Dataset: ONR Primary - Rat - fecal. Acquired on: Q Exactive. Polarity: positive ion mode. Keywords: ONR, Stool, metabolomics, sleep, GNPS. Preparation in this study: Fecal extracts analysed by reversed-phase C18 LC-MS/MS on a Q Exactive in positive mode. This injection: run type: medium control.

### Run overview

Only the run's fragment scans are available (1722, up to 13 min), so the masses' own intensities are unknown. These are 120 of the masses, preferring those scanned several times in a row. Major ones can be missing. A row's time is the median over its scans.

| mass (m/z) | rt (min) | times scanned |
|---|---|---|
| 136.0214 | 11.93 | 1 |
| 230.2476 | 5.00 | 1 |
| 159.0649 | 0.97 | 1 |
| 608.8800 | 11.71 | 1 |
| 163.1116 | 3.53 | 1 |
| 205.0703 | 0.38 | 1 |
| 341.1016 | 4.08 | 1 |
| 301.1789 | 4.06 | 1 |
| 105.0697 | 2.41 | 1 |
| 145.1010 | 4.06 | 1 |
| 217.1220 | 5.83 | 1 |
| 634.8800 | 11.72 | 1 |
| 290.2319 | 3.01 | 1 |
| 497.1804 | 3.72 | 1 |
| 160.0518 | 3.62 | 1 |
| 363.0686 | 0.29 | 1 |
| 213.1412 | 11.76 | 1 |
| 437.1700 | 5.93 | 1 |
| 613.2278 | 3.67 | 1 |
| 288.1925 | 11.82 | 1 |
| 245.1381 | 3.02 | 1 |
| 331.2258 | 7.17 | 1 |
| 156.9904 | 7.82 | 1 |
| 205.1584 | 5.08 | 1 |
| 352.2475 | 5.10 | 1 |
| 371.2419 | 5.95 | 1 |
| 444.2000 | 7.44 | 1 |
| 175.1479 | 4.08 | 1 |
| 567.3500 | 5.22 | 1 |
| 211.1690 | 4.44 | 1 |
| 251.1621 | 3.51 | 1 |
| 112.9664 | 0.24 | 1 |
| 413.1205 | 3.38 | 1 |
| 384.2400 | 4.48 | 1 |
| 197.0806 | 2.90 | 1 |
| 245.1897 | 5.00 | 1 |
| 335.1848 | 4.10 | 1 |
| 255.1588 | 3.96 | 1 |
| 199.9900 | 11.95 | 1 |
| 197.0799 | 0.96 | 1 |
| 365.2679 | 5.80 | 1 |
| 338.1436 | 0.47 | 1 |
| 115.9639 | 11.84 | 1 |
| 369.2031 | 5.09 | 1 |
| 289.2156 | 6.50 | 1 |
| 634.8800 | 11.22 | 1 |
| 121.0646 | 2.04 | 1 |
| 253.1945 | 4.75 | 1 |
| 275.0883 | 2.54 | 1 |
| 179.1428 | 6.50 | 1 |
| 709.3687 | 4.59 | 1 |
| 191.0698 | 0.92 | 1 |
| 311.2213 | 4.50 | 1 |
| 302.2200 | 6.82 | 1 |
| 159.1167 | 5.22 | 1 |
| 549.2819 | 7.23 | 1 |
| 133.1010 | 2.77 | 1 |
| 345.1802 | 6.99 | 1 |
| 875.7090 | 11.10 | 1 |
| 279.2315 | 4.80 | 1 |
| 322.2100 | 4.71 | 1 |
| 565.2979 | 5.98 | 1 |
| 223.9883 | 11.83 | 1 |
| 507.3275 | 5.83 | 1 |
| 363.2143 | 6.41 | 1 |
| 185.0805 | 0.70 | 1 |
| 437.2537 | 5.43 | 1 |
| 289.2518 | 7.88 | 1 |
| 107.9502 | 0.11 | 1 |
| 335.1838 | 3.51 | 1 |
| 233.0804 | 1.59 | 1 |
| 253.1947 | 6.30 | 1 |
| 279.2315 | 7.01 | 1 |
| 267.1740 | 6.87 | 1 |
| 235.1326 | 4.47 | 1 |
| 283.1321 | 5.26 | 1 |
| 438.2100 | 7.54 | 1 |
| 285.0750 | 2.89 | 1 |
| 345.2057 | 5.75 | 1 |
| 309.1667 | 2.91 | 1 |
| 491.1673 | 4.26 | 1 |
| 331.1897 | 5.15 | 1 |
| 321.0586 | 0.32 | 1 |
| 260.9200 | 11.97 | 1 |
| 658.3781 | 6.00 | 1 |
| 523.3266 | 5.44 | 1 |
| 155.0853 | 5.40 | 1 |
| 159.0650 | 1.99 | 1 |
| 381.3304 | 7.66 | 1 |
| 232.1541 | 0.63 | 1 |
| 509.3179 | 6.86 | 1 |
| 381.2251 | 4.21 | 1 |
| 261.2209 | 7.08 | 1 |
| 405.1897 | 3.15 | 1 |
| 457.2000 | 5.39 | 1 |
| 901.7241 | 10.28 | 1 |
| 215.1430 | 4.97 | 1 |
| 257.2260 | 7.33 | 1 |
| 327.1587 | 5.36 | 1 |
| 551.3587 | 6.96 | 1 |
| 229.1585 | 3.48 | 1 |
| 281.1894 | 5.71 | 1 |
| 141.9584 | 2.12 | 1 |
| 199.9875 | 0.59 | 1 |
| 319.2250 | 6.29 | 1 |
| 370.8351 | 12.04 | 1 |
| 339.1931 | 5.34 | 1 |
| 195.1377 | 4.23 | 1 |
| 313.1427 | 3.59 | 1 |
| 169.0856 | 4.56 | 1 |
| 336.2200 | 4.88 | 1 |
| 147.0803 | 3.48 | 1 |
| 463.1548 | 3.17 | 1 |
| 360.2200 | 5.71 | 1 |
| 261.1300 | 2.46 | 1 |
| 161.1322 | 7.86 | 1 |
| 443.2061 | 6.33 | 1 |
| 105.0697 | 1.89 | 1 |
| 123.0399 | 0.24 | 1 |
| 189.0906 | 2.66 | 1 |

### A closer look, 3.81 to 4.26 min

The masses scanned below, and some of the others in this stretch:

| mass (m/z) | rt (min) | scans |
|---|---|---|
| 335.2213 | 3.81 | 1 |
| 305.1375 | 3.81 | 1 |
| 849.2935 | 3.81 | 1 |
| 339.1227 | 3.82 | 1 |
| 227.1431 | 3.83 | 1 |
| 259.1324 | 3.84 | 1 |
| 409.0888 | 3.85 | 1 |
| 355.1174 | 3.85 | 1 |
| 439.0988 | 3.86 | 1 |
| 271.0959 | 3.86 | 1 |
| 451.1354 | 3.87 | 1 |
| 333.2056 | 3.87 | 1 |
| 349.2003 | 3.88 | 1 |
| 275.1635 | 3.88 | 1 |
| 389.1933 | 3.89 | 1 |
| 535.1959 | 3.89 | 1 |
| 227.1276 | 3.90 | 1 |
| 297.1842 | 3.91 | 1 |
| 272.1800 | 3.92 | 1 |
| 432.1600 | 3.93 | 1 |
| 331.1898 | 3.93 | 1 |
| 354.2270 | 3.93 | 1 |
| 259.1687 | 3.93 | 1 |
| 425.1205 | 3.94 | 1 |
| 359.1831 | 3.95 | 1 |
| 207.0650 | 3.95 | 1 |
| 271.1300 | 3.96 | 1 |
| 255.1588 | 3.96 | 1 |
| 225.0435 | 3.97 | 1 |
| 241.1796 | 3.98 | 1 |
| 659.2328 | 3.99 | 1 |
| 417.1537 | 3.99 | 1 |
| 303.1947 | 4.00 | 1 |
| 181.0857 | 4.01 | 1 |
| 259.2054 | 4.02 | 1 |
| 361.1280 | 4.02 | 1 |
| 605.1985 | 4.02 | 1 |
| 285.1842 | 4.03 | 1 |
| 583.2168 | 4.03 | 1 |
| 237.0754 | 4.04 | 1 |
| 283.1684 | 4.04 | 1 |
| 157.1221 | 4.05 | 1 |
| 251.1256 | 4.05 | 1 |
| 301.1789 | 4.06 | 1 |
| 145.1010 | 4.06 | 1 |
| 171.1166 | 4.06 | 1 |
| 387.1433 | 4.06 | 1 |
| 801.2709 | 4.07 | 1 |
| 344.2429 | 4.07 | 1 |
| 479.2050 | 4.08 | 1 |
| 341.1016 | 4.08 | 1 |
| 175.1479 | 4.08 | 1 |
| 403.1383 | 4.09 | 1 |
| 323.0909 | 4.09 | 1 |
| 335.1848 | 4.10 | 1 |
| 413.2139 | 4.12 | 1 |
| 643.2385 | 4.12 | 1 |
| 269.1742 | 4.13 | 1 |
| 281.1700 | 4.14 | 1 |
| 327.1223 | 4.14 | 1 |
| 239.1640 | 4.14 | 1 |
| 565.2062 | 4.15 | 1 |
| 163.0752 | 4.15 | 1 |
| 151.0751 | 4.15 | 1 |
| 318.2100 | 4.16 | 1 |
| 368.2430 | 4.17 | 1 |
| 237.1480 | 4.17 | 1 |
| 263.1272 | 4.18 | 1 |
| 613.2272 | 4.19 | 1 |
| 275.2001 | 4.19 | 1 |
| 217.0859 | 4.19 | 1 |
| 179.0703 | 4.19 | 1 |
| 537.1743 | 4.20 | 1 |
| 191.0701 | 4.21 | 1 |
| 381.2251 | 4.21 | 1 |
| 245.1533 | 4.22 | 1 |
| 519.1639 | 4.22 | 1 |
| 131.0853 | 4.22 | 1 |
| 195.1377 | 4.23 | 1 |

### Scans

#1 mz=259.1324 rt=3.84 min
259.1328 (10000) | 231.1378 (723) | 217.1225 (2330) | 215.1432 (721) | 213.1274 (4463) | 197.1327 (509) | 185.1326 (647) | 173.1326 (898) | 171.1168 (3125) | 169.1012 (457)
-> The ion is C16H19O3+.
Peak assignments: 259.1328 = C16H19O3+ (precursor) | 231.1378 = C15H19O2+ (CO lost) | 217.1225 = C14H17O2+ (C2H2O lost) | 215.1432 = C15H19O+ (CO2 lost) | 213.1274 = C15H17O+ (CH2O2 lost) | 197.1327 = C15H17+ (CH2O3 lost) | 185.1326 = C14H17+ (C2H2O3 lost) | 173.1326 = C13H17+ (C3H2O3 lost) | 171.1168 = C13H15+ (C3H4O3 lost) | 169.1012 = C13H13+ (C3H6O3 lost)

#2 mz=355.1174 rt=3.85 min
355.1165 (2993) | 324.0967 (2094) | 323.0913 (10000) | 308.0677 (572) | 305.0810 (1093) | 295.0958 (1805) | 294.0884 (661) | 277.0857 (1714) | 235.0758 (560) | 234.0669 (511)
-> The ion is C20H19O6+.
Peak assignments: 355.1165 = C20H19O6+ (precursor) | 323.0913 = C19H15O5+ (CH4O lost) | 305.0810 = C19H13O4+ | 295.0958 = C18H15O4+ (C2H4O2 lost) | 277.0857 = C18H13O3+ (C2H6O3 lost) | 235.0758 = C16H11O2+
Possible structures for C20H18O6 [M+H]+ (probability): COC1=C(c2ccc(O)cc2)C2(CO2)C(OC)(c2ccc(O)cc2)C1=O: 10% | something else: 90%

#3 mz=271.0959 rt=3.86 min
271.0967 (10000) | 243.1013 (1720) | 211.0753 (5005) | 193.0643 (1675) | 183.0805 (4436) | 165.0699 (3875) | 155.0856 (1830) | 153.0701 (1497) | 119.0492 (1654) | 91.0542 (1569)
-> Ion C16H15O4+, likely [M+H]+ of C16H14O4; structure open. Likely class: Stilbenes.
Peak assignments: 271.0967 = C16H15O4+ (precursor) | 243.1013 = C15H15O3+ (CO lost) | 211.0753 = C14H11O2+ (C2H4O2 lost) | 193.0643 = C14H9O+ (C2H6O3 lost) | 183.0805 = C13H11O+ (C3H4O3 lost) | 165.0699 = C13H9+ | 155.0856 = C12H11+ | 153.0701 = C12H9+ | 119.0492 = C8H7O+ | 91.0542 = C7H7+
Possible structures for C16H14O4 [M+H]+ (probability): COc1cc(C=Cc2ccc(O)c(C=O)c2)ccc1O: 12% | COc1cc(C=Cc2ccc(O)cc2)cc(C=O)c1O (in silico): 5% | something else: 83%

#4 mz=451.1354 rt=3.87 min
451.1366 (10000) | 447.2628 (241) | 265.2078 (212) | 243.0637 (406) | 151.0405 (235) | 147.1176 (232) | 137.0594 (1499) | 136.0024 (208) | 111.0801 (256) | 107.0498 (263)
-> Best ion formula, uncertain: C23H24NaO8+.
Peak assignments: 451.1366 = C23H24NaO8+ (precursor) | 243.0637 = C12H12NaO4+ | 147.1176 = C11H15+ | 137.0594 = C8H9O2+ | 111.0801 = C7H11O+ | 107.0498 = C7H7O+

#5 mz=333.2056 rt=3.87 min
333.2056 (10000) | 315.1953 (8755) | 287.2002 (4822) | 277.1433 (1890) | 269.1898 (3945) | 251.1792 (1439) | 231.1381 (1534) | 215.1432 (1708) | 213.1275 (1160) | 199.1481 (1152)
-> The ion is C20H29O4+.
Peak assignments: 333.2056 = C20H29O4+ (precursor) | 315.1953 = C20H27O3+ (H2O lost) | 287.2002 = C19H27O2+ (CH2O2 lost) | 277.1433 = C16H21O4+ (C4H8 lost) | 269.1898 = C19H25O+ (CH2O2 + H2O lost) | 251.1792 = C19H23+ | 231.1381 = C15H19O2+ | 215.1432 = C15H19O+ | 213.1275 = C15H17O+ | 199.1481 = C15H19+

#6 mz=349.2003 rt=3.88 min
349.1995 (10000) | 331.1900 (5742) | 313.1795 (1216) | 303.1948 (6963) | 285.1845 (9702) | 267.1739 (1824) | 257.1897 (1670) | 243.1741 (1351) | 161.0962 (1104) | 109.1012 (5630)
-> Ion C20H29O5+, likely [M+H]+ of C20H28O5; structure open.
Peak assignments: 349.1995 = C20H29O5+ (precursor) | 331.1900 = C20H27O4+ (H2O lost) | 313.1795 = C20H25O3+ (2 H2O lost) | 303.1948 = C19H27O3+ (CH2O2 lost) | 285.1845 = C19H25O2+ (CH2O2 + H2O lost) | 267.1739 = C19H23O+ | 257.1897 = C18H25O+ (C2H4O4 lost) | 243.1741 = C17H23O+ | 161.0962 = C11H13O+ | 109.1012 = C8H13+
Possible structures for C20H28O5 [M+H]+ (probability): Gibberellin A53, C=C1CC23CC1(O)CCC2C1(C)CCCC(C)(C(=O)O)C1C3C(=O)O: 8% | C=C1CC23CC1CCC2C1(CO)CCCC(C)(C(=O)O)C1C3C(=O)O: 7% | C=C1CC2(C=O)CC1CCC2C1(C)CCCC(C)(C(=O)O)C1C(=O)O: 3% | something else: 82%

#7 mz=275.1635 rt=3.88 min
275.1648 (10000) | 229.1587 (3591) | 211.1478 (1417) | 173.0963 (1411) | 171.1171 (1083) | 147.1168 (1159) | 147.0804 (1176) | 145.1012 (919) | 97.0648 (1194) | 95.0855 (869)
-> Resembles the [M+H-H2O]+ spectrum of 7-hydroxy-1,4a-dimethyl-9-oxo-7-propan-2-yl-2,3,4,4b,5,6,10,10a-octahydrophenanthrene-1-carboxylic acid (CC(C)C1(O)C=C2C(=O)CC3C(C)(C(=O)O)CCCC3(C)C2CC1, m/z 317.2111); the precursor differs by -C3H6. That gives C17H23O3+. Treat the relationship as a lead only.
Peak assignments: 275.1648 = C17H23O3+ (precursor) | 229.1587 = C16H21O+ (CH2O2 lost) | 211.1478 = C16H19+ (CH2O2 + H2O lost) | 173.0963 = C12H13O+ | 171.1171 = C13H15+ | 147.1168 = C11H15+ | 147.0804 = C10H11O+ | 145.1012 = C11H13+ | 95.0855 = C7H11+

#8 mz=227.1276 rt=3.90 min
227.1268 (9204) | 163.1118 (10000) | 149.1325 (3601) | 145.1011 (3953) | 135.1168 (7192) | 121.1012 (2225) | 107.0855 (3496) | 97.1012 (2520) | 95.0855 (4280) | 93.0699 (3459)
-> Ion C12H19O4+, likely [M+H]+ of C12H18O4; structure open.
Peak assignments: 227.1268 = C12H19O4+ (precursor) | 163.1118 = C11H15O+ (CH2O2 + H2O lost) | 149.1325 = C11H17+ (CH2O4 lost) | 145.1011 = C11H13+ | 135.1168 = C10H15+ (C2H4O4 lost) | 121.1012 = C9H13+ | 107.0855 = C8H11+ | 97.1012 = C7H13+ | 95.0855 = C7H11+ | 93.0699 = C7H9+

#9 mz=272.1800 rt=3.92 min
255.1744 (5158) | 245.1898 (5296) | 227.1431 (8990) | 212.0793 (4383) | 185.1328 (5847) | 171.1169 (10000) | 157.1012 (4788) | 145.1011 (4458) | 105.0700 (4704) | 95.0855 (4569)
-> Fragments with one fitting formula: 95.0855 C7H11+. No confident formula. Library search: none.

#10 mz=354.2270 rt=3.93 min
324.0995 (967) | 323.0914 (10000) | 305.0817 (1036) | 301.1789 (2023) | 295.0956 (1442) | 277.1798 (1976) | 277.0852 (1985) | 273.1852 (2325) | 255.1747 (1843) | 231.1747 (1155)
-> Best ion formula, uncertain: C19H32NO5+. Much of the strong signal is not assigned to this ion.

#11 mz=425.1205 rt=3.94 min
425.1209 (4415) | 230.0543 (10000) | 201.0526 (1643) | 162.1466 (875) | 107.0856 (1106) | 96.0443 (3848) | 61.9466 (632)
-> Best ion formula, uncertain: C21H22NaO8+.
Peak assignments: 425.1209 = C21H22NaO8+ (precursor) | 230.0543 = C11H11NaO4+• | 201.0526 = C10H10NaO3+ | 107.0856 = C8H11+

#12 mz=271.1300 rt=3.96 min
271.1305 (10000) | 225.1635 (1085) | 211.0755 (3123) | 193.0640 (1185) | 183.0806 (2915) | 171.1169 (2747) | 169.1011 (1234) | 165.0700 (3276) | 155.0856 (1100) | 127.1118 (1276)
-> The ion is C15H20NaO3+. This ion alone may not settle the call.
Peak assignments: 271.1305 = C15H20NaO3+ (precursor) | 183.0806 = C13H11O+ | 171.1169 = C13H15+ | 169.1011 = C13H13+ | 165.0700 = C13H9+ | 155.0856 = C12H11+ | 127.1118 = C8H15O+

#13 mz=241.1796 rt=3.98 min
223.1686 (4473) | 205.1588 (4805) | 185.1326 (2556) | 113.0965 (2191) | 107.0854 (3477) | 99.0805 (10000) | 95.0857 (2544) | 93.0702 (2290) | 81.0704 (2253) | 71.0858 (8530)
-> The ion is C14H25O3+.
Peak assignments: 223.1686 = C14H23O2+ (H2O lost) | 205.1588 = C14H21O+ (2 H2O lost) | 113.0965 = C7H13O+ | 107.0854 = C8H11+ | 99.0805 = C6H11O+ | 95.0857 = C7H11+ | 93.0702 = C7H9+ | 81.0704 = C6H9+ | 71.0858 = C5H11+

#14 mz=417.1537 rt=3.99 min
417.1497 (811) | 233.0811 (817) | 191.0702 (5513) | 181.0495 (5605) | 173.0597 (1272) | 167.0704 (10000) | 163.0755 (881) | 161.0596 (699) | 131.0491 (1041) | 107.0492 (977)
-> The ion is C22H25O8+. Likely class: Furanoid lignans.
Peak assignments: 417.1497 = C22H25O8+ (precursor) | 233.0811 = C13H13O4+ | 191.0702 = C11H11O3+ | 181.0495 = C9H9O4+ | 173.0597 = C11H9O2+ | 167.0704 = C9H11O3+ | 163.0755 = C10H11O2+ | 161.0596 = C10H9O2+ | 131.0491 = C9H7O+ | 107.0492 = C7H7O+

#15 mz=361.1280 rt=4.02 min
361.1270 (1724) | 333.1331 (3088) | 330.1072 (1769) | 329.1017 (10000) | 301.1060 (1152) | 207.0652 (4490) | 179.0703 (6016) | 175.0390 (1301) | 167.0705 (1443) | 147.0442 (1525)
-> Ion C19H21O7+, likely [M+H]+ of C19H20O7; structure open.
Peak assignments: 361.1270 = C19H21O7+ (precursor) | 333.1331 = C18H21O6+ (CO lost) | 329.1017 = C18H17O6+ (CH4O lost) | 301.1060 = C17H17O5+ (C2H4O2 lost) | 207.0652 = C11H11O4+ | 179.0703 = C10H11O3+ | 175.0390 = C10H7O3+ | 167.0705 = C9H11O3+ | 147.0442 = C9H7O2+

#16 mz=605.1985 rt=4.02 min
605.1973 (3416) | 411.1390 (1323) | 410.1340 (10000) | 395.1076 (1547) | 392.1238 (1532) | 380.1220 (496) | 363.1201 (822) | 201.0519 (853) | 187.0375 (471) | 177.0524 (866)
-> Ion C31H34NaO11+, likely [M+Na]+ of C31H34O11; structure open. Likely class: 2-arylbenzofuran flavonoids.
Peak assignments: 605.1973 = C31H34NaO11+ (precursor) | 410.1340 = C21H23NaO7+• | 392.1238 = C21H21NaO6+• | 363.1201 = C20H20NaO5+ | 201.0519 = C10H10NaO3+ | 187.0375 = C9H8NaO3+ | 177.0524 = C8H10NaO3+
Possible structures for C31H34O11 [M+Na]+ (probability): COc1cc(C(=O)C(CO)Oc2c(OC)cc(C3Oc4c(OC)cc(C=CCO)cc4C3CO)cc2OC)ccc1O (in silico): 18% | something else: 82%

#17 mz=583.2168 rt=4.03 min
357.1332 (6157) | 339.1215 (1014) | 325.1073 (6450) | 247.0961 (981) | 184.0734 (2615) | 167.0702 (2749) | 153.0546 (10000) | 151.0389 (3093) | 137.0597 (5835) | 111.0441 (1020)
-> Elutes with scan 16, and together they fit one molecule, C31H34O11, as [M+Na]+ there and [M+H]+ here. So this ion is probably C31H35O11+.
Peak assignments: 357.1332 = C20H21O6+ | 339.1215 = C20H19O5+ | 325.1073 = C19H17O5+ | 247.0961 = C14H15O4+ | 167.0702 = C9H11O3+ | 153.0546 = C8H9O3+ | 151.0389 = C8H7O3+ | 137.0597 = C8H9O2+ | 111.0441 = C6H7O2+

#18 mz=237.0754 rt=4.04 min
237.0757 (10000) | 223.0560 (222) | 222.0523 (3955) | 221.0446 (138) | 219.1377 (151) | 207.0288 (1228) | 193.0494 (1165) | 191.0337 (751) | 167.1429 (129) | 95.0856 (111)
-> Ion C12H13O5+, likely [M+H]+ of C12H12O5; structure open. Likely class: Coumarins and derivatives.
Peak assignments: 237.0757 = C12H13O5+ (precursor) | 222.0523 = C11H10O5+• | 207.0288 = C10H7O5+ (C2H6 lost) | 193.0494 = C10H9O4+ (C2H4O lost) | 191.0337 = C10H7O4+ (C2H6O lost)
Possible structures for C12H12O5 [M+H]+ (probability): 5,6,7-Trimethoxycoumarin, COc1cc2oc(=O)ccc2c(OC)c1OC: 15% | something else: 85%

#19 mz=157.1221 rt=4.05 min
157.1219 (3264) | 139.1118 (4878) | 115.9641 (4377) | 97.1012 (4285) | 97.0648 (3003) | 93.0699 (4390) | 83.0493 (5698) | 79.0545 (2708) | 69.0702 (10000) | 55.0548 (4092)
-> Ion C9H17O2+, likely [M+H]+ of C9H16O2; structure open. Likely class: Lactones.
Peak assignments: 157.1219 = C9H17O2+ (precursor) | 139.1118 = C9H15O+ (H2O lost) | 97.1012 = C7H13+ (C2H4O2 lost) | 97.0648 = C6H9O+ (C3H8O lost) | 93.0699 = C7H9+ | 83.0493 = C5H7O+ (C4H10O lost) | 79.0545 = C6H7+ | 69.0702 = C5H9+ (C4H8O2 lost) | 55.0548 = C4H7+
Possible structures for C9H16O2 [M+H]+ (probability): Delta-nonalactone, CCCCC1CCCC(=O)O1: 21% | -Nonanolactone, CCCCCC1CCC(=O)O1: 14% | 3-Methyl-4-octanolide, CCCCC1OC(=O)CC1C: 5% | 4-Hydroxynonenal, CCCCCC(O)C=CC=O: 3% | something else: 57%

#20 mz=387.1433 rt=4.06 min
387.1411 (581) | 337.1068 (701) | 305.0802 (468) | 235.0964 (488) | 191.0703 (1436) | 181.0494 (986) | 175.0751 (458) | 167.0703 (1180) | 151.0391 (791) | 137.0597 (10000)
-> The ion is C21H23O7+.
Peak assignments: 387.1411 = C21H23O7+ (precursor) | 337.1068 = C20H17O5+ | 305.0802 = C19H13O4+ | 235.0964 = C13H15O4+ | 191.0703 = C11H11O3+ | 181.0494 = C9H9O4+ | 175.0751 = C11H11O2+ | 167.0703 = C9H11O3+ | 151.0391 = C8H7O3+ | 137.0597 = C8H9O2+

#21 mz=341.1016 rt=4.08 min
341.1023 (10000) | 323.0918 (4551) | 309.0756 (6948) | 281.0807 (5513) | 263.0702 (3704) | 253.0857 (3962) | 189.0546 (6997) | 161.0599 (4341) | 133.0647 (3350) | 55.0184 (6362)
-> The ion is C19H17O6+.
Peak assignments: 341.1023 = C19H17O6+ (precursor) | 323.0918 = C19H15O5+ (H2O lost) | 309.0756 = C18H13O5+ (CH4O lost) | 281.0807 = C17H13O4+ (C2H4O2 lost) | 263.0702 = C17H11O3+ (C2H6O3 lost) | 253.0857 = C16H13O3+ (C3H4O3 lost) | 189.0546 = C11H9O3+ | 161.0599 = C10H9O2+ | 133.0647 = C9H9O+ | 55.0184 = C3H3O+

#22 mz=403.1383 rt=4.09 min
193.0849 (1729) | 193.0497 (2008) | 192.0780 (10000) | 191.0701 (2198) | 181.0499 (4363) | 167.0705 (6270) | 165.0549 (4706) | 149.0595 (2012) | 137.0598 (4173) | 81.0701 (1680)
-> [M+H]+ of C21H22O8; a weak lead is Bilagrewin, COc1cc(C2Oc3cc(C=CC=O)cc(OC)c3OC2CO)cc(OC)c1O or something close to it. Likely class: Benzodioxanes.
Peak assignments: 193.0849 = C11H13O3+ | 193.0497 = C10H9O4+ | 192.0780 = C11H12O3+• | 191.0701 = C11H11O3+ | 181.0499 = C9H9O4+ | 167.0705 = C9H11O3+ | 165.0549 = C9H9O3+ | 149.0595 = C9H9O2+ | 137.0598 = C8H9O2+ | 81.0701 = C6H9+
Possible structures for C21H22O8 [M+H]+ (probability): Bilagrewin, COc1cc(C2Oc3cc(C=CC=O)cc(OC)c3OC2CO)cc(OC)c1O: 23% | something else: 77%

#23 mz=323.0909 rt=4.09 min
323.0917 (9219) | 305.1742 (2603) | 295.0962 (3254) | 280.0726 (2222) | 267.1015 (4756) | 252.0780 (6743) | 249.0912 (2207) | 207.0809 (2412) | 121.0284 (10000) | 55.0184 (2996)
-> The ion is C19H15O5+.
Peak assignments: 323.0917 = C19H15O5+ (precursor) | 295.0962 = C18H15O4+ (CO lost) | 280.0726 = C17H12O4+• | 267.1015 = C17H15O3+ (C2O2 lost) | 252.0780 = C16H12O3+• | 249.0912 = C17H13O2+ (C2H2O3 lost) | 207.0809 = C15H11O+ | 121.0284 = C7H5O2+ | 55.0184 = C3H3O+

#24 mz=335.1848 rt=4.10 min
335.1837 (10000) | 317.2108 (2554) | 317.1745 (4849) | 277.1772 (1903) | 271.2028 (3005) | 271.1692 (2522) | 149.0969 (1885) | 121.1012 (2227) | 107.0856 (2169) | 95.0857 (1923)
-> The ion is C19H27O5+.
Peak assignments: 335.1837 = C19H27O5+ (precursor) | 317.1745 = C19H25O4+ (H2O lost) | 271.1692 = C18H23O2+ (CH2O2 + H2O lost) | 149.0969 = C10H13O+ | 121.1012 = C9H13+ | 107.0856 = C8H11+ | 95.0857 = C7H11+

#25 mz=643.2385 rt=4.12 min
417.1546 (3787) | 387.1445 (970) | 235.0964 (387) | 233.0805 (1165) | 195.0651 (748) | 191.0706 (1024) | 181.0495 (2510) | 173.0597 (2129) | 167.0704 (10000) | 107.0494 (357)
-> Ion C33H39O13+, likely [M+H]+ of C33H38O13; structure open. Likely class: Furanoid lignans.
Peak assignments: 417.1546 = C22H25O8+ | 387.1445 = C21H23O7+ | 233.0805 = C13H13O4+ | 195.0651 = C10H11O4+ | 191.0706 = C11H11O3+ | 181.0495 = C9H9O4+ | 173.0597 = C11H9O2+ | 167.0704 = C9H11O3+

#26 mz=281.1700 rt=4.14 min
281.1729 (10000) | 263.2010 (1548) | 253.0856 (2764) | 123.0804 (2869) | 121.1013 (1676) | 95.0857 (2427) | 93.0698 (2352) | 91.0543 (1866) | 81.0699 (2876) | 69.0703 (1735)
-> Fragments with one fitting formula: 123.0804 C8H11O+, 121.1013 C9H13+, 95.0857 C7H11+, 93.0698 C7H9+, 91.0543 C7H7+, 81.0699 C6H9+, 69.0703 C5H9+. Commonly read as 91.0543 (benzyl or tropylium), though other structures fit. No confident formula. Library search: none.

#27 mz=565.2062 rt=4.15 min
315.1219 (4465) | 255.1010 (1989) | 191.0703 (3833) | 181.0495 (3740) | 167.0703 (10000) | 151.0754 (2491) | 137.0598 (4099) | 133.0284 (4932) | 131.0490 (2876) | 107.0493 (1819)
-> The ion is C31H33O10+.
Peak assignments: 315.1219 = C18H19O5+ | 255.1010 = C16H15O3+ | 191.0703 = C11H11O3+ | 181.0495 = C9H9O4+ | 167.0703 = C9H11O3+ | 151.0754 = C9H11O2+ | 137.0598 = C8H9O2+ | 133.0284 = C8H5O2+ | 131.0490 = C9H7O+ | 107.0493 = C7H7O+

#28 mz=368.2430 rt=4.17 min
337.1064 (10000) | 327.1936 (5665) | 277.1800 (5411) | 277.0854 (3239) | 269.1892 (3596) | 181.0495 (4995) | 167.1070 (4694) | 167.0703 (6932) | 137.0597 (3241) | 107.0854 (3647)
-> Best ion formula, uncertain: C20H34NO5+.
Peak assignments: 277.1800 = C17H25O3+ (C3H9NO2 lost) | 269.1892 = C19H25O+ | 181.0495 = C9H9O4+ | 167.1070 = C10H15O2+ | 167.0703 = C9H11O3+ | 137.0597 = C8H9O2+ | 107.0854 = C8H11+
Possible structures for C20H30O5 [M+NH4]+ (probability): CC1C(=O)C23CC(O)C4C(C)(C(=O)O)CCCC4(C)C2(O)CCC1C3: 10% | something else: 90%

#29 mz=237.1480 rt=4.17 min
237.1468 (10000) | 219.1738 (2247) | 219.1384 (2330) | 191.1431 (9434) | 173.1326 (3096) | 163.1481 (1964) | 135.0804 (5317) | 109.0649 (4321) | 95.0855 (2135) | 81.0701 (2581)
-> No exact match. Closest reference: Rupestonic acid, C=C(C(=O)O)C1CCC(C)C2CC(=O)C(C)=C2C1 ([M+H]+ 249.1485), shifted by -12.0000 (-C). Formula C14H20O3, [M+H]+. The scaffold is a hypothesis.
Peak assignments: 237.1468 = C14H21O3+ (precursor) | 219.1384 = C14H19O2+ (H2O lost) | 191.1431 = C13H19O+ (CH2O2 lost) | 173.1326 = C13H17+ (CH2O2 + H2O lost) | 163.1481 = C12H19+ (C2H2O3 lost) | 135.0804 = C9H11O+ | 109.0649 = C7H9O+ | 95.0855 = C7H11+ | 81.0701 = C6H9+

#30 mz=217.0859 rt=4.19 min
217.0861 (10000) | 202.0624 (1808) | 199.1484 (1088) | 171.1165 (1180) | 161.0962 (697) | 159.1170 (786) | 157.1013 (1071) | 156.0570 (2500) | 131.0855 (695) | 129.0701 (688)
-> The ion is C13H13O3+.
Peak assignments: 217.0861 = C13H13O3+ (precursor) | 202.0624 = C12H10O3+• | 161.0962 = C11H13O+ (C2O2 lost) | 156.0570 = C11H8O+• | 131.0855 = C10H11+ (C3H2O3 lost) | 129.0701 = C10H9+ (C3H4O3 lost)

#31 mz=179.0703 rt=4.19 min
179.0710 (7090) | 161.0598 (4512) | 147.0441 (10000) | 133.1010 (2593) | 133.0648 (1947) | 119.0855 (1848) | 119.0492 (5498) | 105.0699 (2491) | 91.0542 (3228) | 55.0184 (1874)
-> [M+H]+ of C10H10O3; probably Coniferyl aldehyde, COc1cc(C=CC=O)ccc1O or a near isomer. Likely class: Phenols.
Peak assignments: 179.0710 = C10H11O3+ (precursor) | 161.0598 = C10H9O2+ (H2O lost) | 147.0441 = C9H7O2+ (CH4O lost) | 133.0648 = C9H9O+ (CH2O2 lost) | 119.0492 = C8H7O+ (C2H4O2 lost) | 105.0699 = C8H9+ (C2H2O3 lost) | 91.0542 = C7H7+ (C3H4O3 lost) | 55.0184 = C3H3O+
Possible structures for C10H10O3 [M+H]+ (probability): Coniferyl aldehyde, COc1cc(C=CC=O)ccc1O: 23% | 3-(3-hydroxy-4-methoxyphenyl)prop-2-enal, COc1ccc(C=CC=O)cc1O: 7% | 3-(2-hydroxy-3-methoxyphenyl)prop-2-enal, COc1cccc(C=CC=O)c1O: 4% | something else: 66%

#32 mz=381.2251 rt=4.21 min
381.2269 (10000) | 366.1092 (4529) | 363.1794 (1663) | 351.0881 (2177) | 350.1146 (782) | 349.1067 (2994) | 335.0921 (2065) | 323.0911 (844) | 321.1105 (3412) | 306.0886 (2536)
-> No confident formula. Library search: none.

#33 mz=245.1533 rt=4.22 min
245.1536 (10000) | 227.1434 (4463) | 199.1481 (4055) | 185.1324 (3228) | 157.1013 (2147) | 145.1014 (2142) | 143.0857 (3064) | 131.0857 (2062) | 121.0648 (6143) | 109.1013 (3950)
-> The ion is C16H21O2+.
Peak assignments: 245.1536 = C16H21O2+ (precursor) | 227.1434 = C16H19O+ (H2O lost) | 199.1481 = C15H19+ (CH2O2 lost) | 185.1324 = C14H17+ (C2H4O2 lost) | 157.1013 = C12H13+ (C4H8O2 lost) | 145.1014 = C11H13+ | 143.0857 = C11H11+ | 131.0857 = C10H11+ | 121.0648 = C8H9O+ | 109.1013 = C8H13+

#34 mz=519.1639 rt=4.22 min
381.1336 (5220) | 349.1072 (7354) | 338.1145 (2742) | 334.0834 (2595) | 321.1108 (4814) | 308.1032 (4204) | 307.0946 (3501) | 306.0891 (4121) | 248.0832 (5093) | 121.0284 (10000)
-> The ion is C29H27O9+.
Peak assignments: 381.1336 = C22H21O6+ | 349.1072 = C21H17O5+ | 338.1145 = C20H18O5+• | 334.0834 = C20H14O5+• | 306.0891 = C19H14O4+• | 248.0832 = C17H12O2+• | 121.0284 = C7H5O2+

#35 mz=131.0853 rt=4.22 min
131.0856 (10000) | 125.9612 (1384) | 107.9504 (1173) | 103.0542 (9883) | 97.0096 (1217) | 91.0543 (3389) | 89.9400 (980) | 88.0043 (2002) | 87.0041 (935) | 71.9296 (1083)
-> The ion is C10H11+.
Peak assignments: 131.0856 = C10H11+ (precursor) | 103.0542 = C8H7+ (C2H4 lost) | 91.0543 = C7H7+ (C3H4 lost)

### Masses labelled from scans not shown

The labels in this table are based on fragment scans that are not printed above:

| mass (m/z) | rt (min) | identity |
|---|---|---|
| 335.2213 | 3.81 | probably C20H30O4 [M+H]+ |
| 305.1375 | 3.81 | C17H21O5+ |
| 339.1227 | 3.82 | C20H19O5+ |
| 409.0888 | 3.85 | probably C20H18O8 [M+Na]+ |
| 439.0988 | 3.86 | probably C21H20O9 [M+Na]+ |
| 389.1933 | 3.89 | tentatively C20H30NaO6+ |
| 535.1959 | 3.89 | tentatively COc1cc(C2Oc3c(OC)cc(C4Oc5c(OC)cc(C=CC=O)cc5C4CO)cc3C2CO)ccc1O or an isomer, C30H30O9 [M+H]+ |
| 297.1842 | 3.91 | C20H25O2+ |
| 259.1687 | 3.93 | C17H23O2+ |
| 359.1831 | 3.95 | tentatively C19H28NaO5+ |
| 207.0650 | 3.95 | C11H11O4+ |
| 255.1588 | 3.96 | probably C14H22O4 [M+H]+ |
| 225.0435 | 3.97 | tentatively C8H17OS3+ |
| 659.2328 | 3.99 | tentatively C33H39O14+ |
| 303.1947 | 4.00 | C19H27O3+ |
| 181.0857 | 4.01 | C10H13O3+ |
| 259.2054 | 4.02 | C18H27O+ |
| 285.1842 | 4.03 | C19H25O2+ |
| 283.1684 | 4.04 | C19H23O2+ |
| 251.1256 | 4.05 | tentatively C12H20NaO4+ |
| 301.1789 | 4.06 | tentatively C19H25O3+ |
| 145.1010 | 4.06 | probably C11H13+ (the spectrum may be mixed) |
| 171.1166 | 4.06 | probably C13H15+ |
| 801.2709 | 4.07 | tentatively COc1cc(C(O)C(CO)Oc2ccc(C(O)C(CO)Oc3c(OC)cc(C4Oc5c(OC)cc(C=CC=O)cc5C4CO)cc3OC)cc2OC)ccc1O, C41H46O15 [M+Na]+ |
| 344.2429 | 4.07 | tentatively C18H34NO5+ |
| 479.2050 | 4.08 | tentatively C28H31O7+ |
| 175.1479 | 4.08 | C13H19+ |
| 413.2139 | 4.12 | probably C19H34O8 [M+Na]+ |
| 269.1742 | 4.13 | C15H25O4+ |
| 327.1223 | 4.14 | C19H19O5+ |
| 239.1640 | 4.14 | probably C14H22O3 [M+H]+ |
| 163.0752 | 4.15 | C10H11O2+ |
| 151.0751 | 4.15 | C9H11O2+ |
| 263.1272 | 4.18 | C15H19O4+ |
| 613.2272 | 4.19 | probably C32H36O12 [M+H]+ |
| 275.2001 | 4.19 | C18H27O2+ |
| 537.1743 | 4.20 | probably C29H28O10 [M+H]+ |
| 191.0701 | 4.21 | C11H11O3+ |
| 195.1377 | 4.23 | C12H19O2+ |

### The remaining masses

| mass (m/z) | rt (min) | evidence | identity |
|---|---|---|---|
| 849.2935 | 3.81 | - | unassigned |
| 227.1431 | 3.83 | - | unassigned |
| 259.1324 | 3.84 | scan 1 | C16H19O3+ |
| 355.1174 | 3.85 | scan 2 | C20H19O6+ |
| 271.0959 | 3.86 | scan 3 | probably C16H14O4 [M+H]+ |
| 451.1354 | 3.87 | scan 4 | tentatively C23H24NaO8+ |
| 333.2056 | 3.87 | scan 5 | C20H29O4+ |
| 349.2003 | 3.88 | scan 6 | probably C20H28O5 [M+H]+ |
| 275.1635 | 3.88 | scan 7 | C17H23O3+ |
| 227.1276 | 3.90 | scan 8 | probably C12H18O4 [M+H]+ |
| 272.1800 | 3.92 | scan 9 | unassigned |
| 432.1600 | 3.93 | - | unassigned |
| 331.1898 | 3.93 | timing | probably [M+H-H2O]+ of the molecule that gives 349.2003 (C20H28O5) |
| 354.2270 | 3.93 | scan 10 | tentatively C19H32NO5+ (the spectrum may be mixed) |
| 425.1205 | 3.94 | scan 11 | tentatively C21H22NaO8+ |
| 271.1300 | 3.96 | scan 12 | probably C15H20NaO3+ |
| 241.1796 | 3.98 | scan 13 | C14H25O3+ |
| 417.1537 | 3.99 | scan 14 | C22H25O8+ |
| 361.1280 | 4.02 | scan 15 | probably C19H20O7 [M+H]+ |
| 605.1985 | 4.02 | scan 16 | probably C31H34O11 [M+Na]+ |
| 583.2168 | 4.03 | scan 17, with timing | probably [M+H]+ of the molecule that gives 605.1985 (C31H34O11) |
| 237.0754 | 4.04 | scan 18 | probably C12H12O5 [M+H]+ |
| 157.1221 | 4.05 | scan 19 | probably C9H16O2 [M+H]+ |
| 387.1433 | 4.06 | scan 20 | C21H23O7+ |
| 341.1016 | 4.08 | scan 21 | C19H17O6+ |
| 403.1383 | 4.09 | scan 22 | tentatively Bilagrewin or an isomer, C21H22O8 [M+H]+ |
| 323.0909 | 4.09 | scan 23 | C19H15O5+ |
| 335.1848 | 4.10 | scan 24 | C19H27O5+ |
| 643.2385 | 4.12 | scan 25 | probably C33H38O13 [M+H]+ |
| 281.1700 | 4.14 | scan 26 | unassigned |
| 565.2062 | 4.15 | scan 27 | C31H33O10+ |
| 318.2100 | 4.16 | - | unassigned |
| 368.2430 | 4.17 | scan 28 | tentatively C20H34NO5+ |
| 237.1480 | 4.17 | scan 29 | probably C14H20O3 [M+H]+ |
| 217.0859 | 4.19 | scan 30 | C13H13O3+ |
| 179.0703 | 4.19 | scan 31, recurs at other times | likely Coniferyl aldehyde or an isomer, C10H10O3 [M+H]+ (perhaps background, or a peak's tail) |
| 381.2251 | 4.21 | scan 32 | unassigned |
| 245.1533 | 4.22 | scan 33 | C16H21O2+ |
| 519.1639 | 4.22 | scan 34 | C29H27O9+ |
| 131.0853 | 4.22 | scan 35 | C10H11+ |

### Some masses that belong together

- At 3.88 min, 2 masses probably come from one molecule, C20H28O5: 349.2003 [M+H]+ and 331.1898 [M+H-H2O]+.
- At 4.02 min, 2 masses probably come from one molecule, C31H34O11: 605.1985 [M+Na]+ and 583.2168 [M+H]+.